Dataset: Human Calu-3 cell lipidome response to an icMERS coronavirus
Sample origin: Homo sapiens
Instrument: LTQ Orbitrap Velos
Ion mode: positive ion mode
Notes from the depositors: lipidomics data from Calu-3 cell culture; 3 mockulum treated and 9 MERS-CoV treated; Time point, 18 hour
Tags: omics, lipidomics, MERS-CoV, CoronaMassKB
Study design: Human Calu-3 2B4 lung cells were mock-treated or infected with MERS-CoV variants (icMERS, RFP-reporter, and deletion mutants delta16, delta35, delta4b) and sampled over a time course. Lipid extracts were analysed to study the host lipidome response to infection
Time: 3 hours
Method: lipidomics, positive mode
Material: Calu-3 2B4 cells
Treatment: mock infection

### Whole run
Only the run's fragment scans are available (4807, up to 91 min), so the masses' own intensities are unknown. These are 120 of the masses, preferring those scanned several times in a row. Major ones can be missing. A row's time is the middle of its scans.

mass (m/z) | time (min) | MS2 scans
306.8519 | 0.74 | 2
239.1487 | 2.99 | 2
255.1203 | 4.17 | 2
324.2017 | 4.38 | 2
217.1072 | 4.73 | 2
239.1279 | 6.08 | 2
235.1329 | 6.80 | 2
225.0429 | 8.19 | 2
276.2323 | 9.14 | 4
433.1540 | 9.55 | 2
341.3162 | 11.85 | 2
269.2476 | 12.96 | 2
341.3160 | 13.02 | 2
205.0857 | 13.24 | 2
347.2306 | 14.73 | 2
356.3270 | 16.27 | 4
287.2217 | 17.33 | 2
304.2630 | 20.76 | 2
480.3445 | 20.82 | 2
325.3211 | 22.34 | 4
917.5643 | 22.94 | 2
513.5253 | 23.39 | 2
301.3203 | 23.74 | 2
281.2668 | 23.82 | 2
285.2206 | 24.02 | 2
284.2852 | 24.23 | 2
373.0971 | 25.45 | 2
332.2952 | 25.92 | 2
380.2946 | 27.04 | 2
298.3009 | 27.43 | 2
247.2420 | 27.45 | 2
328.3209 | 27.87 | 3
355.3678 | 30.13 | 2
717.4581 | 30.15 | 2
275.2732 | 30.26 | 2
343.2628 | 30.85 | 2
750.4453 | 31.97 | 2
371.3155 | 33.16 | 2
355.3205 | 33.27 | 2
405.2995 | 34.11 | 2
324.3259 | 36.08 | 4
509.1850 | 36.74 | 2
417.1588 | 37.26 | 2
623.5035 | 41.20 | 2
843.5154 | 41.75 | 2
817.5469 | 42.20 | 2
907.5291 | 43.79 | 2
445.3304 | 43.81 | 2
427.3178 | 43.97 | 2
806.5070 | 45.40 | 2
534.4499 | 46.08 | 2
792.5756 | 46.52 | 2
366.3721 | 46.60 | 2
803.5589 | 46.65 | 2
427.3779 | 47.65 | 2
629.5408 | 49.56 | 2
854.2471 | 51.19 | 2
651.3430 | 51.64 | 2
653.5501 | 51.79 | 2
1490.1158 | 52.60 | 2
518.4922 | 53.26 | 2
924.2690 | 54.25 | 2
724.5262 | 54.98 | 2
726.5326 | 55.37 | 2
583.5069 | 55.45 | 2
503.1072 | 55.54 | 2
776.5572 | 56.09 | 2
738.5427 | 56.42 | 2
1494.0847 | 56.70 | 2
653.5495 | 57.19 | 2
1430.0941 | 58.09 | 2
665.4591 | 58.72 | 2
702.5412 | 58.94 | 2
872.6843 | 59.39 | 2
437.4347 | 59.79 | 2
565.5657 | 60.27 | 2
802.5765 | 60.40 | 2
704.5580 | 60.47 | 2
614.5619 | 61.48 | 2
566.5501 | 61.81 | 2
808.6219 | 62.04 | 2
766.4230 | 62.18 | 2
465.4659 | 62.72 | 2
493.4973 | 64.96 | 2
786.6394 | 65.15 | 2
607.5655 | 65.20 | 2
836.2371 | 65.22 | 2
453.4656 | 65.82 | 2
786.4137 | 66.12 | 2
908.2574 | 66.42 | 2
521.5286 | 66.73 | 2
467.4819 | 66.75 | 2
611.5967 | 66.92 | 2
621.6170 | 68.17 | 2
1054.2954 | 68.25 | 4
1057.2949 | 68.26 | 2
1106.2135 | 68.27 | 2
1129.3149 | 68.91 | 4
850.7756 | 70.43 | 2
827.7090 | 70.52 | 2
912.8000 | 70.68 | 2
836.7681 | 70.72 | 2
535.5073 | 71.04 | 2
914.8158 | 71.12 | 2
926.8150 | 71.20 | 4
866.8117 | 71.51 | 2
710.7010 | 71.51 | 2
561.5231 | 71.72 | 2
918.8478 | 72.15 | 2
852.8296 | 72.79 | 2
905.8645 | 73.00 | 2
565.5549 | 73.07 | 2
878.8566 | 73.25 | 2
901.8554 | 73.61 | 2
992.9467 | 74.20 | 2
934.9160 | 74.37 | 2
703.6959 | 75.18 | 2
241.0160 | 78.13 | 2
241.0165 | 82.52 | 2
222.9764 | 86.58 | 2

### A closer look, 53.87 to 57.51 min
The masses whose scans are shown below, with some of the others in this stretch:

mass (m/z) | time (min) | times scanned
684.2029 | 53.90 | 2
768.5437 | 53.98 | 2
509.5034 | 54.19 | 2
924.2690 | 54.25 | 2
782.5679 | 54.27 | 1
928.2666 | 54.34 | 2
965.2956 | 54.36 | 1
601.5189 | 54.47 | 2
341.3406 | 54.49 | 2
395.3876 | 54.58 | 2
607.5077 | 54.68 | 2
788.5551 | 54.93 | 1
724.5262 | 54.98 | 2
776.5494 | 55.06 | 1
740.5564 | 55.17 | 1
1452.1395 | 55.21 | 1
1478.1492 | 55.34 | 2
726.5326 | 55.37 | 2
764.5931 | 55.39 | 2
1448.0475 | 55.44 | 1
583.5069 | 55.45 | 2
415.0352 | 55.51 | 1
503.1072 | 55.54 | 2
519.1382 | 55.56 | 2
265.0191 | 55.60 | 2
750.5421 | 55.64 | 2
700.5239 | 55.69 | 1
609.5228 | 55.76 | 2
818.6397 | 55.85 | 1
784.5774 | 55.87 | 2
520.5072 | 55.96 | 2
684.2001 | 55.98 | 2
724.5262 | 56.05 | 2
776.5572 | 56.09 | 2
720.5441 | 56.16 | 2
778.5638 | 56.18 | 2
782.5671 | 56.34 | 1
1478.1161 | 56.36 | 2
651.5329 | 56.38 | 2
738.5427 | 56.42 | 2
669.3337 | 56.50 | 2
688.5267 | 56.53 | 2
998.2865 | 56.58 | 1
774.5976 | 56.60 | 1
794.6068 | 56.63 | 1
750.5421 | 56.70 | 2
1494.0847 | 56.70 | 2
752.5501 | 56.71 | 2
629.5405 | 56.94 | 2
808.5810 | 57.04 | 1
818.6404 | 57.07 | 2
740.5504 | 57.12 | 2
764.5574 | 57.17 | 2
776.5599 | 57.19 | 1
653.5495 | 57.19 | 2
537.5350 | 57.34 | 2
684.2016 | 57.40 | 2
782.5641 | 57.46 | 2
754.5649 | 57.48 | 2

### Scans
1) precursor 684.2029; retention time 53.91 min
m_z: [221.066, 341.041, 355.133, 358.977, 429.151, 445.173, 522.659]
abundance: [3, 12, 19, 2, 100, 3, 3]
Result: Reads as siloxane background ion. This scan alone may not settle the call.

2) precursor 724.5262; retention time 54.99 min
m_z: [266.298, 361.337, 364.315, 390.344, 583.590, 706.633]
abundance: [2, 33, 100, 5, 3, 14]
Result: The ion is C41H75NO7P+. This scan alone may not settle the call.

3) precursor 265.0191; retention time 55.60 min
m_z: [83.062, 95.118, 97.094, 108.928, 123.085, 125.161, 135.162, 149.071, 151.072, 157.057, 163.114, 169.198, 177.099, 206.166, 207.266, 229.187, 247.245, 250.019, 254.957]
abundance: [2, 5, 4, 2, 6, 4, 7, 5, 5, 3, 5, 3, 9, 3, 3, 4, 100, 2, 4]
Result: Reads as inorganic or metal-containing ion. This scan alone may not settle the call.

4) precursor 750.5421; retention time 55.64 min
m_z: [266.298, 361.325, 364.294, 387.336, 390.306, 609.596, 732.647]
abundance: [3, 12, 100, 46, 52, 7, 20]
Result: Tentative composition C43H77NO7P+. This scan alone may not settle the call.

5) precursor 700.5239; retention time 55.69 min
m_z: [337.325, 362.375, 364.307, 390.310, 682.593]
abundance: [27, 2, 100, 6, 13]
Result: Tentative composition C39H75NO7P+. This scan alone may not settle the call.

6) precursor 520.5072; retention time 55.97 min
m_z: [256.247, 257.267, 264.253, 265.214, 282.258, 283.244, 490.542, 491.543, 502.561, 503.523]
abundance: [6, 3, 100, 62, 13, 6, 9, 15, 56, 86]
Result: Tentative composition C34H66NO2+. This scan alone may not settle the call. Much of the strong signal is not assigned to this ion.

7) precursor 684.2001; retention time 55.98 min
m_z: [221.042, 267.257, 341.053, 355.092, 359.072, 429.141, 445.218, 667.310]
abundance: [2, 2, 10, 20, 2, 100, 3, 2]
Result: Reads as siloxane background ion. This scan alone may not settle the call.

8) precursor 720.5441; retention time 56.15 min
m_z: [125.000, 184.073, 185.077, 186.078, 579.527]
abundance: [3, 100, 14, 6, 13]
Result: Tentative composition C39H77NO8P+. What was isolated is the M+2 isotope of that ion.

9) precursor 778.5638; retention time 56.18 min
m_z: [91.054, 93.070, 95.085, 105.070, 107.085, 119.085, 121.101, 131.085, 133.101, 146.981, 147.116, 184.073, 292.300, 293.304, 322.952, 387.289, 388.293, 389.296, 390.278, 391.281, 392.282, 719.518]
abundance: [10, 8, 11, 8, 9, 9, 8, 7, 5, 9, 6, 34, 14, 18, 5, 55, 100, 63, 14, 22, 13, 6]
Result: Fragments with one fitting formula: 133.101 C10H13+, 131.085 C10H11+, 121.101 C9H13+, 107.085 C8H11+, 105.070 C8H9+, 95.085 C7H11+, 93.070 C7H9+, 91.054 C7H7+.

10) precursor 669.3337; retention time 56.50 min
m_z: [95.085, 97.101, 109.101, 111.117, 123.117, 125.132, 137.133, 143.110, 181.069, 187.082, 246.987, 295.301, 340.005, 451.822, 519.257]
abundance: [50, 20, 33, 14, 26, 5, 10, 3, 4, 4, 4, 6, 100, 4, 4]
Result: Fragments with one fitting formula: 137.133 C10H17+, 123.117 C9H15+, 111.117 C8H15+, 109.101 C8H13+, 97.101 C7H13+, 95.085 C7H11+.

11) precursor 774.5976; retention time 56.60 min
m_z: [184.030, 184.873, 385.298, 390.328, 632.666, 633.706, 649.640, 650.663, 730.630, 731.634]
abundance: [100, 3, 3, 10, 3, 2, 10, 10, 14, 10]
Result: Tentative composition C43H85NO8P+. This scan alone may not settle the call.

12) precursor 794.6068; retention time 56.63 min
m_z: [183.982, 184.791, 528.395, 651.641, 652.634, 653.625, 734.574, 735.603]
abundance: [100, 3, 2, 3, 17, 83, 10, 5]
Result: Tentative composition C46H85NO7P+. This scan alone may not settle the call. Much of the strong signal is not assigned to this ion.

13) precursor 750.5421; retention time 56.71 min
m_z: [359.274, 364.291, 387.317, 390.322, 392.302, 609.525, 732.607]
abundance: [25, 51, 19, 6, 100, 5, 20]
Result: Tentative composition C43H77NO7P+. This scan alone may not settle the call.

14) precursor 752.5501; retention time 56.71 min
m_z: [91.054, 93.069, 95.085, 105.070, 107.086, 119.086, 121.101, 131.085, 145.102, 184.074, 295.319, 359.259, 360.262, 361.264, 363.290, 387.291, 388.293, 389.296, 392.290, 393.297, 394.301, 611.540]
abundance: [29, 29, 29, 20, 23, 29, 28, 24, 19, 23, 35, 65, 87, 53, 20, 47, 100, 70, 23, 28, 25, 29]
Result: Fragments with one fitting formula: 145.102 C11H13+, 131.085 C10H11+, 121.101 C9H13+, 119.086 C9H11+, 107.086 C8H11+, 105.070 C8H9+, 95.085 C7H11+, 93.069 C7H9+, 91.054 C7H7+. Possible markers: 91.054 (benzyl or tropylium).

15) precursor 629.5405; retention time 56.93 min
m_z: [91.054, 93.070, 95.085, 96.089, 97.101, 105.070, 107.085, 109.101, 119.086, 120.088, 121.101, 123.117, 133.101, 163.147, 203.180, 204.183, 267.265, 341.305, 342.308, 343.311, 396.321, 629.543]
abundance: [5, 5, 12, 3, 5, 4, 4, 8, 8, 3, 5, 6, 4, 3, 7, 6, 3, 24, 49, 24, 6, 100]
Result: Fragments with one fitting formula: 133.101 C10H13+, 123.117 C9H15+, 121.101 C9H13+, 119.086 C9H11+, 109.101 C8H13+, 107.085 C8H11+, 105.070 C8H9+, 97.101 C7H13+, 95.085 C7H11+, 93.070 C7H9+, 91.054 C7H7+.

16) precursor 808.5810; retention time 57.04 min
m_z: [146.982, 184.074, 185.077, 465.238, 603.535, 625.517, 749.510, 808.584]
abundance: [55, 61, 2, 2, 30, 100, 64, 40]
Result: Tentative composition C44H84NNaO8P+. Likely class: Glycerophospholipids.
Assigned peaks:
146.982: C2H5NaO4P+
603.535: C39H71O4+
749.510: C41H75NaO8P+ loss of C3H9N
808.584: C44H84NNaO8P+ precursor

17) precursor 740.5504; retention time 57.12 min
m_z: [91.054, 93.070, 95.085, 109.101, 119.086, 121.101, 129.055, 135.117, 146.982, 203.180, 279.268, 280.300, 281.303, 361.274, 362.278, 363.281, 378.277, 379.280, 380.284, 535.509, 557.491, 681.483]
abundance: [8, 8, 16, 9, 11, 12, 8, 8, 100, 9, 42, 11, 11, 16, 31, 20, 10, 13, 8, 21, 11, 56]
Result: Fragments with one fitting formula: 135.117 C10H15+, 129.055 C6H9O3+, 121.101 C9H13+, 119.086 C9H11+, 109.101 C8H13+, 95.085 C7H11+, 93.070 C7H9+, 91.054 C7H7+.

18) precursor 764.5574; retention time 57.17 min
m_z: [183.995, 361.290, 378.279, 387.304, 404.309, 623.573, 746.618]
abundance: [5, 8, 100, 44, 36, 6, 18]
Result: The ion is C44H79NO7P+. This scan alone may not settle the call.
Assigned peaks:
361.290: C27H37+
378.279: C26H36NO+
387.304: C29H39+

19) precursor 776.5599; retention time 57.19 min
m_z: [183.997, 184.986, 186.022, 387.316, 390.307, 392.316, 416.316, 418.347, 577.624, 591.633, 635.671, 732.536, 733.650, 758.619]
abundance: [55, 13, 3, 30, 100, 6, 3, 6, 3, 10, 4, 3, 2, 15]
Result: Tentative composition C45H79NO7P+. This scan alone may not settle the call.

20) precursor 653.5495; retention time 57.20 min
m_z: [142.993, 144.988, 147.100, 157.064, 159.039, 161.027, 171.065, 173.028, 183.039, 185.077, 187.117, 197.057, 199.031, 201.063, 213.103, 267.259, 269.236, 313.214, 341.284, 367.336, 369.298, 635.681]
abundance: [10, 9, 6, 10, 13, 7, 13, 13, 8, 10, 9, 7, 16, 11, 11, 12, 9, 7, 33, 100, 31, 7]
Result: Tentative composition C43H73O4+.
Assigned peaks:
157.064: C11H9O+
171.065: C8H11O4+
341.284: C24H37O+
367.336: C27H43+

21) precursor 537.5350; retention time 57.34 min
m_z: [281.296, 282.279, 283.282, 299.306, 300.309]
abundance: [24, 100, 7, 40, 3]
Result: Tentatively N-[2-(hexadecanoylamino)ethyl]hexadecanamide, CCCCCCCCCCCCCCCC(=O)NCCNC(=O)CCCCCCCCCCCCCCC or a related isomer (C34H68N2O2, [M+H]+). Likely class: Fatty Acyls.
Assigned peaks:
281.296: C18H37N2+
282.279: C18H36NO+
299.306: C18H39N2O+

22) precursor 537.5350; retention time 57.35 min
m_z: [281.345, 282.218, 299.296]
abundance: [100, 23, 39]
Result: Tentative composition C34H69N2O2+. This scan alone may not settle the call. Much of the strong signal is not assigned to this ion.

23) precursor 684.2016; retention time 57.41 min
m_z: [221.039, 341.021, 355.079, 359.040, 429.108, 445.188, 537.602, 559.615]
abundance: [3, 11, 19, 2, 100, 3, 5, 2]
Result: Reads as siloxane background ion. This scan alone may not settle the call.

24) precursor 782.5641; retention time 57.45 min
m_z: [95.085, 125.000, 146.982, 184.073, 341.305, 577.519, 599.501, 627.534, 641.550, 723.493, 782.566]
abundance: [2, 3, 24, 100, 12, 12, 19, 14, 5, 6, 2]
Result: Tentative composition C42H82NNaO8P+.
Assigned peaks:
146.982: C2H5NaO4P+
341.305: C21H41O3+
599.501: C37H68NaO4+
641.550: C40H74NaO4+
723.493: C39H73NaO8P+ loss of C3H9N
782.566: C42H82NNaO8P+ precursor

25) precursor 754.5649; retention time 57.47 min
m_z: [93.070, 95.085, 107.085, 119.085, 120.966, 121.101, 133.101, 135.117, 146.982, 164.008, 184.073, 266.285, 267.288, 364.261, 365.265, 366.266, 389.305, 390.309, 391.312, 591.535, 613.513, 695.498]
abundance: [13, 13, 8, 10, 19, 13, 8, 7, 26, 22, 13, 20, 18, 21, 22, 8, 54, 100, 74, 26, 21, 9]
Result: Fragments with one fitting formula: 135.117 C10H15+, 133.101 C10H13+, 121.101 C9H13+, 119.085 C9H11+, 107.085 C8H11+, 95.085 C7H11+, 93.070 C7H9+.

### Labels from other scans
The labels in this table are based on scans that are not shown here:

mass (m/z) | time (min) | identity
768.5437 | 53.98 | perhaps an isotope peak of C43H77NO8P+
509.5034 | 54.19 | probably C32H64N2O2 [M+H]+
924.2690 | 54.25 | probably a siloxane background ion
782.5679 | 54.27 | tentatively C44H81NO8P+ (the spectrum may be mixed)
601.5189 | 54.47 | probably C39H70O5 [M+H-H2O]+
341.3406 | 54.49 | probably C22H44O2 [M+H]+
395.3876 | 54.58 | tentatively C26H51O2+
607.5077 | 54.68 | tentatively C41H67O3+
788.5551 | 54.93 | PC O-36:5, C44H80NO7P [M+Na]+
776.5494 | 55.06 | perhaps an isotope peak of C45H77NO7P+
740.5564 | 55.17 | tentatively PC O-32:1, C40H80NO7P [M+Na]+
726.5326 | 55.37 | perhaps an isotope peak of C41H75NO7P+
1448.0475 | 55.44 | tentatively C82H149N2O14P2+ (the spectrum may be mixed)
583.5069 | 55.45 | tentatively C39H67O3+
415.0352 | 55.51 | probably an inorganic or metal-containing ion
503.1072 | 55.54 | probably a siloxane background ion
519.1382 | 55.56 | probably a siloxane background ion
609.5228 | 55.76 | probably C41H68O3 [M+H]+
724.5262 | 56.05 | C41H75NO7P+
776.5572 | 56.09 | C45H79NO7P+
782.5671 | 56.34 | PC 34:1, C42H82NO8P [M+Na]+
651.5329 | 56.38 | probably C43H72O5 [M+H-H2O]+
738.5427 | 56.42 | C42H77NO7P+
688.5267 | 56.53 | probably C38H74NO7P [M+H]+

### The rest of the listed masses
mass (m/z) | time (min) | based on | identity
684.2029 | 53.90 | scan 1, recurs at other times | probably a siloxane background ion (perhaps background, or a peak's tail)
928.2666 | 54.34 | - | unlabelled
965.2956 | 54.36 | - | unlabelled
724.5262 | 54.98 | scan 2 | probably C41H75NO7P+
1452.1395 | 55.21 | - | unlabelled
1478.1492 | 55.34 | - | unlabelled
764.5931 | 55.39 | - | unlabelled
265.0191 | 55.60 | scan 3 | probably an inorganic or metal-containing ion
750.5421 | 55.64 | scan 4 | tentatively C43H77NO7P+
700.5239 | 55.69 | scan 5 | tentatively C39H75NO7P+
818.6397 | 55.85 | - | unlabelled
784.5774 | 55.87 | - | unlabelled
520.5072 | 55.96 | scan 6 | tentatively C34H66NO2+ (the spectrum may be mixed)
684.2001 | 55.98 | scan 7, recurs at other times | probably a siloxane background ion (perhaps background, or a peak's tail)
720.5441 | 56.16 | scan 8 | perhaps an isotope peak of C39H77NO8P+
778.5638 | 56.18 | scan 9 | unlabelled
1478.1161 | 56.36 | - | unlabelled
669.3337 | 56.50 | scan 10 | unlabelled
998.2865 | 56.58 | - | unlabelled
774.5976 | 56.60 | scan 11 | tentatively C43H85NO8P+
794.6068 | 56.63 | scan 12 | tentatively C46H85NO7P+ (the spectrum may be mixed)
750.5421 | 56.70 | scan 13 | tentatively C43H77NO7P+
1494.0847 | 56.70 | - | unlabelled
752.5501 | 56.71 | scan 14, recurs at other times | unlabelled (perhaps background, or a peak's tail)
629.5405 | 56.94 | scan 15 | unlabelled
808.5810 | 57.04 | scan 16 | tentatively C44H84NNaO8P+
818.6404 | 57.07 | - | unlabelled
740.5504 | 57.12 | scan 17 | unlabelled
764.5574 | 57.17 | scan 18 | probably C44H79NO7P+
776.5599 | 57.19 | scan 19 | tentatively C45H79NO7P+
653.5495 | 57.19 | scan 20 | tentatively C43H73O4+
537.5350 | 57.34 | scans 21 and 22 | tentatively N-[2-(hexadecanoylamino)ethyl]hexadecanamide or an isomer, C34H68N2O2 [M+H]+, usually a lab contaminant
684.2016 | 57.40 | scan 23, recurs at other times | probably a siloxane background ion (perhaps background, or a peak's tail)
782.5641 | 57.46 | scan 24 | tentatively C42H82NNaO8P+
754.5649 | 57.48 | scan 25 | unlabelled